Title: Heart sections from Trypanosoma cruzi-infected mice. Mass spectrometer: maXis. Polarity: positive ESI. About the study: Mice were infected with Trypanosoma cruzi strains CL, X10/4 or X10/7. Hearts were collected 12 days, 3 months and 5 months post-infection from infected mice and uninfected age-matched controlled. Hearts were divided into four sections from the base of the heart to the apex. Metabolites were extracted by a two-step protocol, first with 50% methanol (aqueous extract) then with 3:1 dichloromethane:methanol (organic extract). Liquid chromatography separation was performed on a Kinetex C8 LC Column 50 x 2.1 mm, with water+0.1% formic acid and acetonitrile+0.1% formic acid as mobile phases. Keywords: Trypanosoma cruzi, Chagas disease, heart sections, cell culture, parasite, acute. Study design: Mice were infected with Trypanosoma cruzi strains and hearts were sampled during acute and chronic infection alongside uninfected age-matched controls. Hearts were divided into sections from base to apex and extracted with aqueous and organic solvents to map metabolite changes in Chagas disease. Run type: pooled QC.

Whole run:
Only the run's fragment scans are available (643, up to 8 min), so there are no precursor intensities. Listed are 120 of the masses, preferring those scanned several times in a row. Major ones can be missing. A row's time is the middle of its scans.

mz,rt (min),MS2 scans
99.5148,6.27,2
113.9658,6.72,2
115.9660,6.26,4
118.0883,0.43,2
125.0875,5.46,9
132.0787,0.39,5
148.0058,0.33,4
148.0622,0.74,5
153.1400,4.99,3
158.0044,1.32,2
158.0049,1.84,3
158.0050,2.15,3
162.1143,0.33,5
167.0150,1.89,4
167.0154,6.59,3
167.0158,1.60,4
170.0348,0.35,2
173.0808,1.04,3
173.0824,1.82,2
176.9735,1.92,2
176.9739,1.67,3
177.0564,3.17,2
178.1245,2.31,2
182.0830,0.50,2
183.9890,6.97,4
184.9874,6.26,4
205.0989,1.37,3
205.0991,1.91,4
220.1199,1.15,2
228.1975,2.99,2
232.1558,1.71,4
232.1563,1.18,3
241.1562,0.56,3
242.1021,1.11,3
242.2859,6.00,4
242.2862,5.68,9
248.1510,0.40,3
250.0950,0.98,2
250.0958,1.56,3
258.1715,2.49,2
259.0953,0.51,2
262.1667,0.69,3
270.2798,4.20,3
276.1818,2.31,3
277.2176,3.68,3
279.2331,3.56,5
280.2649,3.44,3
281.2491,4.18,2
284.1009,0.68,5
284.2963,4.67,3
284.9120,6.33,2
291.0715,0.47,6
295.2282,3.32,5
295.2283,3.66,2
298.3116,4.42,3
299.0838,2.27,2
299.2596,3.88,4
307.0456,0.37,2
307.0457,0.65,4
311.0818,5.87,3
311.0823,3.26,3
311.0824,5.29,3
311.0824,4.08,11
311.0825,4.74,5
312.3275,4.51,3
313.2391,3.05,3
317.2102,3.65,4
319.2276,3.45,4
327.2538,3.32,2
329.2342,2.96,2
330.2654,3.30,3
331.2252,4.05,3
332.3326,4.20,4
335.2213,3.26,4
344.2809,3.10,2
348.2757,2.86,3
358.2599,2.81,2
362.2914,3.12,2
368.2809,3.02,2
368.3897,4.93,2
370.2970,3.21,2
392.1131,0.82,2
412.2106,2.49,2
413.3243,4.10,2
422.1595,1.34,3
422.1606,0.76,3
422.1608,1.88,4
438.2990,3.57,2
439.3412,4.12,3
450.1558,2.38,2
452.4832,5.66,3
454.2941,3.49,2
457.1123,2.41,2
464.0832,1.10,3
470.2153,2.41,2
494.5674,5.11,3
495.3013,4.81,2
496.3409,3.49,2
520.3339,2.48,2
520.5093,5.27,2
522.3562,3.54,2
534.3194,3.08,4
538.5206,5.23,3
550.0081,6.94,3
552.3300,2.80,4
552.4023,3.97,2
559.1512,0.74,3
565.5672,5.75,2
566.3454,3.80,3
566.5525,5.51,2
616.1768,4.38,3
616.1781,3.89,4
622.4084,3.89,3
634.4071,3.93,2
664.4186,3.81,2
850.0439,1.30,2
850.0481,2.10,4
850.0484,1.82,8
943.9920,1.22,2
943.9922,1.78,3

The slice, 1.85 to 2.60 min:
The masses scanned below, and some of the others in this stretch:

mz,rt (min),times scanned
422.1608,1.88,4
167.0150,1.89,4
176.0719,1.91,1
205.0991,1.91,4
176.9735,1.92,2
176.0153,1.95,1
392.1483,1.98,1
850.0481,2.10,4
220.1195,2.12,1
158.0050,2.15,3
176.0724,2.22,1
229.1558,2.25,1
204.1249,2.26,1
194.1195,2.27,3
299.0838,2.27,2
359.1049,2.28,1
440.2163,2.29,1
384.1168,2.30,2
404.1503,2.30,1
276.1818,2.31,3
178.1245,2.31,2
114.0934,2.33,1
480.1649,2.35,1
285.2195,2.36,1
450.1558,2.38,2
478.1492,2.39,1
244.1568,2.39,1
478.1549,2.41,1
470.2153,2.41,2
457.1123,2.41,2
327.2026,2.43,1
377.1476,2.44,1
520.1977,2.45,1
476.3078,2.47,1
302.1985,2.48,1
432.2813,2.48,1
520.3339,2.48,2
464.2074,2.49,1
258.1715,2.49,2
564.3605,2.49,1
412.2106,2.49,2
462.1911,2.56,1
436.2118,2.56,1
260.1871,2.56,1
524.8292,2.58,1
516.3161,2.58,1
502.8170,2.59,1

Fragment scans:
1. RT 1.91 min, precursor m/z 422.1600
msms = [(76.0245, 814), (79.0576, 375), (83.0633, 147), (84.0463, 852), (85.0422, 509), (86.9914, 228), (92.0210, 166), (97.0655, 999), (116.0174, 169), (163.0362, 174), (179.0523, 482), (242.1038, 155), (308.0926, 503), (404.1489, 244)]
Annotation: Best ion formula, uncertain: C16H28N3O8S+. A better scan would help confirm this. Confidence 0.68.
Assigned peaks:
84.0463 C4H6NO+
86.9914 C3H3OS+
97.0655 C6H9O+
116.0174 C4H6NOS+
163.0362 C4H7N2O5+
179.0523 C10H11OS+
404.1489 C16H26N3O7S+ (loss of H2O)

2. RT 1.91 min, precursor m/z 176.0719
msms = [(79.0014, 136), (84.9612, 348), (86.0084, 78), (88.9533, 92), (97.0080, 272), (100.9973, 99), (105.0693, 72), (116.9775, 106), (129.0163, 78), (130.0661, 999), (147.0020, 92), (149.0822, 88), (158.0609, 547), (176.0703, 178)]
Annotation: Likely formula C10H9NO2 ([M+H]+, ion C10H10NO2+). Confidence 0.82.
Assigned peaks:
105.0693 C8H9+ (loss of C2HNO2)
130.0661 C9H8N+ (loss of CH2O2)
158.0609 C10H8NO+ (loss of H2O)
176.0703 C10H10NO2+ (precursor)

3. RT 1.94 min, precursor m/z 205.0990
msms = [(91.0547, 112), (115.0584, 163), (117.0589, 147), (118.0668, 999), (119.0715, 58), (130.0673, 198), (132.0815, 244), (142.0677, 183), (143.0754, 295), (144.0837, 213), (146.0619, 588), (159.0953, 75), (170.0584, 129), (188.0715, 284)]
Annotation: Tentatively Tryptophan, NC(Cc1c[nH]c2ccccc12)C(=O)O (C11H12N2O2, [M+H]+). A better scan would help confirm this. Confidence 0.57.
Assigned peaks:
91.0547 C7H7+
118.0668 C8H8N+ (loss of C3H5NO2)
132.0815 C9H10N+ (loss of C2H3NO2)
146.0619 C9H8NO+ (loss of C2H5NO)
170.0584 C11H8NO+ (loss of H2O + NH3)
188.0715 C11H10NO2+ (loss of NH3)
Possible structures for C11H12N2O2 [M+H]+ (probability):
Tryptophan, NC(Cc1c[nH]c2ccccc12)C(=O)O (0.57)
something else (0.43)

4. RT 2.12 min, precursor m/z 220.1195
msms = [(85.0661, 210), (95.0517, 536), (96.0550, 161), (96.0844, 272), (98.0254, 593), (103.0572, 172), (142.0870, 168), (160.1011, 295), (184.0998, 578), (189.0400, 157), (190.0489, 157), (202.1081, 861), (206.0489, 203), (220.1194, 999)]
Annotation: Best ion formula, uncertain: C9H18NO5+.

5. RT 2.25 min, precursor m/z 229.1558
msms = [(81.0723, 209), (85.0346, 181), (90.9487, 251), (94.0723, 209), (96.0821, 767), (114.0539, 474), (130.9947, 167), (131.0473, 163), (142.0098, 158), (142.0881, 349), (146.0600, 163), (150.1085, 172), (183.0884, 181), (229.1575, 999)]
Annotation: The ion is C11H21N2O3+. A better scan would help confirm this.

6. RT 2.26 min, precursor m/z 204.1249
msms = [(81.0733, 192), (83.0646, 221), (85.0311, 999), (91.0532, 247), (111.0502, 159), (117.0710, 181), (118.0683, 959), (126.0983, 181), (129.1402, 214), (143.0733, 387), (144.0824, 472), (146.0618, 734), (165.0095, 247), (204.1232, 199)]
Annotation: Best ion formula, uncertain: C9H18NO4+. A better scan would help confirm this. Some main peaks are unassigned, so the spectrum may be mixed.

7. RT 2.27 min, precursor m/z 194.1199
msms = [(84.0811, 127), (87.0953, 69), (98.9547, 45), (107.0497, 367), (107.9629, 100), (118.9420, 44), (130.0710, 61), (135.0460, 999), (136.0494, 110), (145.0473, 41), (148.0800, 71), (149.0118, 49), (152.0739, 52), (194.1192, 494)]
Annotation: The ion is C11H16NO2+. A better scan would help confirm this. Confidence 0.90.
Assigned peaks:
84.0811 C5H10N+
107.0497 C7H7O+ (loss of C4H9NO)
135.0460 C8H7O2+ (loss of C3H9N)
194.1192 C11H16NO2+ (precursor)
Possible structures (probability):
(4-carboxyphenyl)methyl-trimethylazanium, C[N+](C)(C)Cc1ccc(C(=O)O)cc1 as [M]+ (0.11)
2-phenyl-2-(trimethylazaniumyl)acetate, C[N+](C)(C)C(C(=O)[O-])c1ccccc1 as [M+H]+ (0.03)
C[N+](C)(C)CC(=O)c1ccc(O)cc1 as [M]+ (in silico) (0.03)
something else (0.83)

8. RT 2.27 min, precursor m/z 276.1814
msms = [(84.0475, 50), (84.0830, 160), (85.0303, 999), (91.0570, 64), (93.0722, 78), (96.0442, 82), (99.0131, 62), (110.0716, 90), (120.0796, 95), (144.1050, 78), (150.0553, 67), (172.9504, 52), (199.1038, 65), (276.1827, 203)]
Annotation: Best ion formula, uncertain: C13H26NO5+. Confidence 0.79.
Assigned peaks:
85.0303 C4H5O2+
96.0442 C5H6NO+
120.0796 C8H10N+
150.0553 C8H8NO2+
276.1827 C13H26NO5+ (precursor)

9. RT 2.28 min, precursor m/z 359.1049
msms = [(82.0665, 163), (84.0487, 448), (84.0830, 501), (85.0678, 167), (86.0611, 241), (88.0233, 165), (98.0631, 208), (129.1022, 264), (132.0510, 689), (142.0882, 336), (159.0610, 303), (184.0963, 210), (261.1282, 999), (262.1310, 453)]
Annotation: Likely formula C11H23N2O7PS ([M+H]+, ion C11H24N2O7PS+). Confidence 0.88.
Assigned peaks:
82.0665 C5H8N+
86.0611 C4H8NO+
88.0233 C3H6NS+
129.1022 C6H13N2O+
142.0882 C7H12NO2+
184.0963 C9H14NO3+
261.1282 C11H21N2O3S+ (loss of H3PO4)
Possible structures for C11H23N2O7PS [M+H]+ (probability):
Phosphopantetheine, CC(C)(COP(=O)(O)O)C(O)C(=O)NCCC(=O)NCCS (0.46)
4'-Phosphopantetheine, CC(C)(COO[PH](=O)O)C(O)C(=O)NCCC(=O)NCCS (0.04)
something else (0.50)

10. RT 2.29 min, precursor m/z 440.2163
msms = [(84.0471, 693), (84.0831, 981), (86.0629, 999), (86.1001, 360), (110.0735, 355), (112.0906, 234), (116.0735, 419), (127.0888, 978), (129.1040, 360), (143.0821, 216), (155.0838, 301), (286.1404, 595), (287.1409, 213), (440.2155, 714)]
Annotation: The ion is C19H30N5O7+. Some main peaks are unassigned, so the spectrum may be mixed.

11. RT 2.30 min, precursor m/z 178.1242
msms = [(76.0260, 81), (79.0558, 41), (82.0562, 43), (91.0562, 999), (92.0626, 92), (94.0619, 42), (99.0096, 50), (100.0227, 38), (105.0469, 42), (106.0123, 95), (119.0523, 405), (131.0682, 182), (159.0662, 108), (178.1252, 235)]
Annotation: Best ion formula, uncertain: C11H16NO+. A better scan would help confirm this. Confidence 0.80.
Assigned peaks:
79.0558 C6H7+ (loss of C5H9NO)
91.0562 C7H7+ (loss of C4H9NO)
Possible structures for C11H16NO [M]+ (probability):
(2-formylphenyl)methyl-trimethylazanium, C[N+](C)(C)Cc1ccccc1C=O (0.27)
(4-formylphenyl)methyl-trimethylazanium, C[N+](C)(C)Cc1ccc(C=O)cc1 (0.18)
trimethyl-(2-oxo-1-phenylethyl)azanium, C[N+](C)(C)C(C=O)c1ccccc1 (0.04)
trimethyl(phenacyl)azanium, C[N+](C)(C)CC(=O)c1ccccc1 (0.04)
something else (0.47)

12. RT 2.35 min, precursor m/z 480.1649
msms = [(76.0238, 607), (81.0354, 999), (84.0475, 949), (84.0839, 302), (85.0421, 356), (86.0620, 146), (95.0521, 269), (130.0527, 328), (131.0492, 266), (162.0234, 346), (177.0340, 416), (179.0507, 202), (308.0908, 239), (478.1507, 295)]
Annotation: Likely formula C18H29N3O10S ([M+H]+, ion C18H30N3O10S+). Confidence 0.86. Likely class: Carboxylic acids and derivatives.
Assigned peaks:
81.0354 C5H5O+
86.0620 C4H8NO+
131.0492 C9H7O+
162.0234 C5H8NO3S+
308.0908 C10H18N3O6S+

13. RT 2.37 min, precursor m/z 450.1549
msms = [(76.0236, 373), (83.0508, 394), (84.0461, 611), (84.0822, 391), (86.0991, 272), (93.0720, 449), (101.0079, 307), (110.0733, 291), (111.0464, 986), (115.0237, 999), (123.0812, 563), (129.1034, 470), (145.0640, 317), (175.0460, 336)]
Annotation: Likely formula C17H27N3O9S ([M+H]+, ion C17H28N3O9S+). Confidence 0.85. Likely class: Carboxylic acids and derivatives.
Assigned peaks:
83.0508 C5H7O+
84.0461 C4H6NO+
84.0822 C5H10N+
123.0812 C8H11O+
129.1034 C6H13N2O+
145.0640 C10H9O+

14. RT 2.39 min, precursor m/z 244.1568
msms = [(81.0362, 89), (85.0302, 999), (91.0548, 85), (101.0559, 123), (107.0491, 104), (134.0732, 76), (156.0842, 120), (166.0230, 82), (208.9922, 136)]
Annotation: Best ion formula, uncertain: C12H22NO4+. A better scan would help confirm this. Confidence 0.80.
Assigned peaks:
85.0302 C4H5O2+
91.0548 C7H7+
107.0491 C7H7O+

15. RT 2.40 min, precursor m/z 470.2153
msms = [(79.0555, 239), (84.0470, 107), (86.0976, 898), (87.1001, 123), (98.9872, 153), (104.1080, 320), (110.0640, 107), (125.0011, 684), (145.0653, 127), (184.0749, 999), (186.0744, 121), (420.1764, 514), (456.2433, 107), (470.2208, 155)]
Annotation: A weak lead: PC 11:1;O2, C19H36NO10P, [M+H]+. A better scan would help confirm this. Confidence 0.55.
Assigned peaks:
79.0555 C6H7+
86.0976 C5H12N+
104.1080 C5H14NO+
125.0011 C2H6O4P+
145.0653 C10H9O+
186.0744 C8H12NO4+
420.1764 C18H31NO8P+
470.2208 C19H37NO10P+ (precursor)

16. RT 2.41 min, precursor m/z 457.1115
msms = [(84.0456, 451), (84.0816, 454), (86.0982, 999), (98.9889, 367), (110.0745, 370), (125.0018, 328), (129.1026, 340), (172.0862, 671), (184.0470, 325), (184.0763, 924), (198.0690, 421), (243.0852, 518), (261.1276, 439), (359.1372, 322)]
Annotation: Best ion formula, uncertain: C17H22N4O9P+. Confidence 0.66. Likely class: Pteridines and derivatives.
Assigned peaks:
84.0456 C4H6NO+
84.0816 C5H10N+
86.0982 C5H12N+
129.1026 C6H13N2O+
184.0763 C12H10NO+
359.1372 C17H19N4O5+ (loss of H3PO4)
Possible structures for C17H21N4O9P [M+H]+ (probability):
flavin mononucleotide, Cc1cc2nc3c(O)nc(=O)nc-3n(CC(O)C(O)C(O)COP(=O)(O)O)c2cc1C (0.26)
Cc1ccc2c(nc3c(=O)[nH]c(=O)nc-3n2CC(O)C(O)C(O)COP(=O)(O)O)c1C (0.13)
Cc1cc2nc3c(=O)[nH]c(=O)nc-3n(CC(O)C(OP(=O)(O)O)C(O)CO)c2cc1C (0.08)
Cc1cc2nc3c(=O)[nH]c(=O)nc-3n(CC(O)C(O)C(CO)OP(=O)(O)O)c2cc1C (0.06)
something else (0.47)

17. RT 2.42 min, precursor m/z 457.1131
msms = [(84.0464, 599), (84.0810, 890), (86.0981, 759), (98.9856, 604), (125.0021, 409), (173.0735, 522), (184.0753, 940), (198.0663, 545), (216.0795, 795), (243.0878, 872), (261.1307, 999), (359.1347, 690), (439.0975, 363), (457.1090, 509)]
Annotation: Best ion formula, uncertain: C17H22N4O9P+. Confidence 0.88. Likely class: Pteridines and derivatives.
Assigned peaks:
84.0464 C4H6NO+
84.0810 C5H10N+
86.0981 C5H12N+
359.1347 C17H19N4O5+ (loss of H3PO4)
439.0975 C17H20N4O8P+ (loss of H2O)
457.1090 C17H22N4O9P+ (precursor)

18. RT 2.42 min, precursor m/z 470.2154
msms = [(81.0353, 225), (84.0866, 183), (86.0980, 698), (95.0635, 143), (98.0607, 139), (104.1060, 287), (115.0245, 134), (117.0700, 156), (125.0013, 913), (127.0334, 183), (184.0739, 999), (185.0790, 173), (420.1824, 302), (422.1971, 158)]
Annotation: A weak lead: PC 11:1;O2, C19H36NO10P, [M+H]+. Confidence 0.58.
Assigned peaks:
81.0353 C5H5O+
86.0980 C5H12N+
98.0607 C5H8NO+
104.1060 C5H14NO+
117.0700 C9H9+
125.0013 C2H6O4P+
422.1971 C18H33NO8P+ (loss of CH4O2)

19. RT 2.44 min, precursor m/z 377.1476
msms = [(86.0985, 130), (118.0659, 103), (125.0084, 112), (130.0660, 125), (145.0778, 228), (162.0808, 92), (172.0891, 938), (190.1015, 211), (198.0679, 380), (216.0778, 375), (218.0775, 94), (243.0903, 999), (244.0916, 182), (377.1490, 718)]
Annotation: [M+H]+ of C17H20N4O6, probably Riboflavin, Cc1cc2nc3c(=O)[nH]c(=O)nc-3n(CC(O)C(O)C(O)CO)c2cc1C. Confidence 0.80. Likely class: Pteridines and derivatives.
Assigned peaks:
118.0659 C8H8N+
130.0660 C9H8N+
145.0778 C9H9N2+
216.0778 C11H10N3O2+
218.0775 C7H12N3O5+
243.0903 C12H11N4O2+ (*n1c2nc(=O)[nH]c(=O)c-2nc2cc(C)c(C)cc21)
377.1490 C17H21N4O6+ (precursor)
Possible structures for C17H20N4O6 [M+H]+ (probability):
Riboflavin, Cc1cc2nc3c(=O)[nH]c(=O)nc-3n(CC(O)C(O)C(O)CO)c2cc1C (0.80)
Cc1cc2nc3[nH]c(=O)n(CC(O)C(O)C(O)CO)c(=O)c3nc2cc1C (0.09)
Cc1ccc2c(nc3c(=O)[nH]c(=O)nc-3n2CC(O)C(O)C(O)CO)c1C (0.05)
something else (0.06)

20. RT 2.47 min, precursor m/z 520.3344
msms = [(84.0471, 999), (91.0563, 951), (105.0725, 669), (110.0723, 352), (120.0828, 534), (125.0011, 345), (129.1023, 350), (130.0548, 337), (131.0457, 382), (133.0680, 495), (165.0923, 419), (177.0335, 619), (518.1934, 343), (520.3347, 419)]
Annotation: Best ion formula, uncertain: C22H50NO12+. A better scan would help confirm this. Some main peaks are unassigned, so the spectrum may be mixed.

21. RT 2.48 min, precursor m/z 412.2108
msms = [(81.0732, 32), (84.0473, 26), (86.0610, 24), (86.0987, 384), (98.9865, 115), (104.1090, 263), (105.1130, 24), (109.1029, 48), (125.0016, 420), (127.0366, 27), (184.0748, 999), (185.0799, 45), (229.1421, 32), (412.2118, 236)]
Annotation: A weak lead: LPC 9:1;O, C17H34NO8P, [M+H]+. Confidence 0.51.
Assigned peaks:
109.1029 C8H13+
125.0016 C2H6O4P+
412.2118 C17H35NO8P+ (precursor)

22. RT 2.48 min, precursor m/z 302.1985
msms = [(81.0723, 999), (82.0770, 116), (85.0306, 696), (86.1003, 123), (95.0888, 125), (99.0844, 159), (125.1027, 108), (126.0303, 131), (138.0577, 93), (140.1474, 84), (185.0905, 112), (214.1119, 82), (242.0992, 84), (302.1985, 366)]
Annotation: Best ion formula, uncertain: C15H28NO5+. A better scan would help confirm this. Some main peaks are unassigned, so the spectrum may be mixed.

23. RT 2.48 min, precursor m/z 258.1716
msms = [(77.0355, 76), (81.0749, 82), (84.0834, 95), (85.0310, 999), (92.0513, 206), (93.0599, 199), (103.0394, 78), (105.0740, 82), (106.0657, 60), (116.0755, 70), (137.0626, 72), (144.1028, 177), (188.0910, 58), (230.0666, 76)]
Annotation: Best ion formula, uncertain: C13H24NO4+. A better scan would help confirm this. Some main peaks are unassigned, so the spectrum may be mixed.

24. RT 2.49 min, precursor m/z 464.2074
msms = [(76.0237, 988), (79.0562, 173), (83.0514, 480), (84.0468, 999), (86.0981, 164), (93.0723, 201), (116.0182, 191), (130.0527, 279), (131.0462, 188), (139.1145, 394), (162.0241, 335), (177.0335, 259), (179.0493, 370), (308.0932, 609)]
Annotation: Likely formula C19H33N3O8S ([M+H]+, ion C19H34N3O8S+). Some main peaks are unassigned, so the spectrum may be mixed.

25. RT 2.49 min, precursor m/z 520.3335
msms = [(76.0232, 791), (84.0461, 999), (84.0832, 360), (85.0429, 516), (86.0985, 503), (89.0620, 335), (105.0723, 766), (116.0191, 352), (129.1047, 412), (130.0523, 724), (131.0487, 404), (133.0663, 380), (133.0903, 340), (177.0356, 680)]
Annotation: Best ion formula, uncertain: C22H50NO12+. A better scan would help confirm this. Some main peaks are unassigned, so the spectrum may be mixed.

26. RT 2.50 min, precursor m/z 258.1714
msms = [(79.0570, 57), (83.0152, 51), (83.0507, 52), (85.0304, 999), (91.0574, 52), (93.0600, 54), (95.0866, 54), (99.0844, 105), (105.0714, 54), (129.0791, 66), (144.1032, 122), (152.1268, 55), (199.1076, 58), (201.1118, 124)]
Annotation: Best ion formula, uncertain: C13H24NO4+. Some main peaks are unassigned, so the spectrum may be mixed.

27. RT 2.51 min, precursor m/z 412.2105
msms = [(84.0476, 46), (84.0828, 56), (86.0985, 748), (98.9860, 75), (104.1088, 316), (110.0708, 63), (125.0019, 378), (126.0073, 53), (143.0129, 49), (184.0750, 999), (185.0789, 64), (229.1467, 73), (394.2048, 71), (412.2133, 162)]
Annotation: A weak lead: LPC 9:1;O, C17H34NO8P, [M+H]+. Confidence 0.72.
Assigned peaks:
98.9860 H4O4P+
104.1088 C5H14NO+
412.2133 C17H35NO8P+ (precursor)

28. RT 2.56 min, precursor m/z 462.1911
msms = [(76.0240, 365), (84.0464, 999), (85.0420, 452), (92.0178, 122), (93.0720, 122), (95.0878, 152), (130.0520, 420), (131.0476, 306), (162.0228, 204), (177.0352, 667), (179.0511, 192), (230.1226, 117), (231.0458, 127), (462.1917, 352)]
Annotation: Likely formula C19H31N3O8S ([M+H]+, ion C19H32N3O8S+). Confidence 0.84. Likely class: Carboxylic acids and derivatives.
Assigned peaks:
84.0464 C4H6NO+
92.0178 C2H6NOS+
162.0228 C5H8NO3S+
230.1226 C11H20NO2S+
462.1917 C19H32N3O8S+ (precursor)
Possible structures for C19H31N3O8S [M+H]+ (probability):
CCCCCC1OC(=O)CC1SCC(NC(=O)CCC(N)C(=O)O)C(=O)NCC(=O)O (in silico) (0.08)
CCCCC=CC(CC(=O)O)SCC(NC(=O)CCC(N)C(=O)O)C(=O)NCC(=O)O (in silico) (0.03)
something else (0.89)

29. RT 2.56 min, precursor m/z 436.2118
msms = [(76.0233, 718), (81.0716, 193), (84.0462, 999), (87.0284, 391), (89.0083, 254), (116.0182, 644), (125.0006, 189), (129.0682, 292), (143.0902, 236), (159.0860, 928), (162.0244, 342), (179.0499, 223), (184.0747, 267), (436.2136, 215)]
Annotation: Likely formula C18H33N3O7S ([M+H]+, ion C18H34N3O7S+). Confidence 0.87. Likely class: Carboxylic acids and derivatives.
Assigned peaks:
76.0233 C2H6NS+
81.0716 C6H9+
84.0462 C4H6NO+
116.0182 C4H6NOS+
129.0682 C10H9+
143.0902 C8H15S+
436.2136 C18H34N3O7S+ (precursor)
Possible structures for C18H33N3O7S [M+H]+ (probability):
NC(CCC(=O)NC(CSCCCCCCCCO)C(=O)NCC(=O)O)C(=O)O (in silico) (0.06)
CCCCCC(CCO)SCC(NC(=O)CCC(N)C(=O)O)C(=O)NCC(=O)O (in silico) (0.05)
Glutamyl-S-(C8H17O)-cysteinylglycine, CCCCCCCC(O)SCC(NC(=O)CCC(N)C(=O)O)C(=O)NCC(=O)O (0.03)
something else (0.86)

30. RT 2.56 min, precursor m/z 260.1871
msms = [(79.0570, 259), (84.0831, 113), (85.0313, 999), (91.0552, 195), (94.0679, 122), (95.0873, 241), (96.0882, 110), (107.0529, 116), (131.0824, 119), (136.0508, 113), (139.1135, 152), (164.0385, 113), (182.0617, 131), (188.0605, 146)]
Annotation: Best ion formula, uncertain: C13H26NO4+. Some main peaks are unassigned, so the spectrum may be mixed.

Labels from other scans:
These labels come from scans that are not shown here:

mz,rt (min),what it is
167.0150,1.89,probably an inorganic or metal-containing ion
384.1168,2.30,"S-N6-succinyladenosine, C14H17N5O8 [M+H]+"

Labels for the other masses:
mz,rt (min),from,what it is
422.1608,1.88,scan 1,tentatively C16H28N3O8S+
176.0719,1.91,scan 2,probably C10H9NO2 [M+H]+
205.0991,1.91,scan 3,"tentatively Tryptophan, C11H12N2O2 [M+H]+"
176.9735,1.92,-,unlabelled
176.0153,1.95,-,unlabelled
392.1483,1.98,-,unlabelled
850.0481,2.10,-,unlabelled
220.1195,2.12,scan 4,tentatively C9H18NO5+
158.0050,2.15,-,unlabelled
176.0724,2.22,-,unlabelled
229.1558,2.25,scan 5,probably C11H21N2O3+
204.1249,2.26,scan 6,tentatively C9H18NO4+ (the spectrum may be mixed)
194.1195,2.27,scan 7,probably C11H16NO2+
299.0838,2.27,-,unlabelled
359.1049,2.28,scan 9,probably C11H23N2O7PS [M+H]+
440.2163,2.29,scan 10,probably C19H30N5O7+ (the spectrum may be mixed)
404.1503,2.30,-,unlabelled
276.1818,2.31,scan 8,tentatively C13H26NO5+
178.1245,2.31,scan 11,tentatively C11H16NO+
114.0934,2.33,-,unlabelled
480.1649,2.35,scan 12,probably C18H29N3O10S [M+H]+
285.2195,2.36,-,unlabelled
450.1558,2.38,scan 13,probably C17H27N3O9S [M+H]+
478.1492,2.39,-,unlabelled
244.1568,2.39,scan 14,tentatively C12H22NO4+
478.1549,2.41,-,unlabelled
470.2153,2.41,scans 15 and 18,"tentatively PC 11:1;O2, C19H36NO10P [M+H]+"
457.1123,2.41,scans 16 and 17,tentatively C17H22N4O9P+
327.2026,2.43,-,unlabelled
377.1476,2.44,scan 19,"likely Riboflavin, C17H20N4O6 [M+H]+"
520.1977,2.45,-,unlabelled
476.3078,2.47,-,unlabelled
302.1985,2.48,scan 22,tentatively C15H28NO5+ (the spectrum may be mixed)
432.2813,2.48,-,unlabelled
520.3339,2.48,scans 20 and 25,tentatively C22H50NO12+ (the spectrum may be mixed)
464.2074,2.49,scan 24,probably C19H33N3O8S [M+H]+ (the spectrum may be mixed)
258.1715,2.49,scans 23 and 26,tentatively C13H24NO4+ (the spectrum may be mixed)
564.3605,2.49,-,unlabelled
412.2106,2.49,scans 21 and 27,"tentatively LPC 9:1;O, C17H34NO8P [M+H]+"
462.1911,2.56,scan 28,probably C19H31N3O8S [M+H]+
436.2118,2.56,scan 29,probably C18H33N3O7S [M+H]+
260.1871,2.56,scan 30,tentatively C13H26NO4+ (the spectrum may be mixed)
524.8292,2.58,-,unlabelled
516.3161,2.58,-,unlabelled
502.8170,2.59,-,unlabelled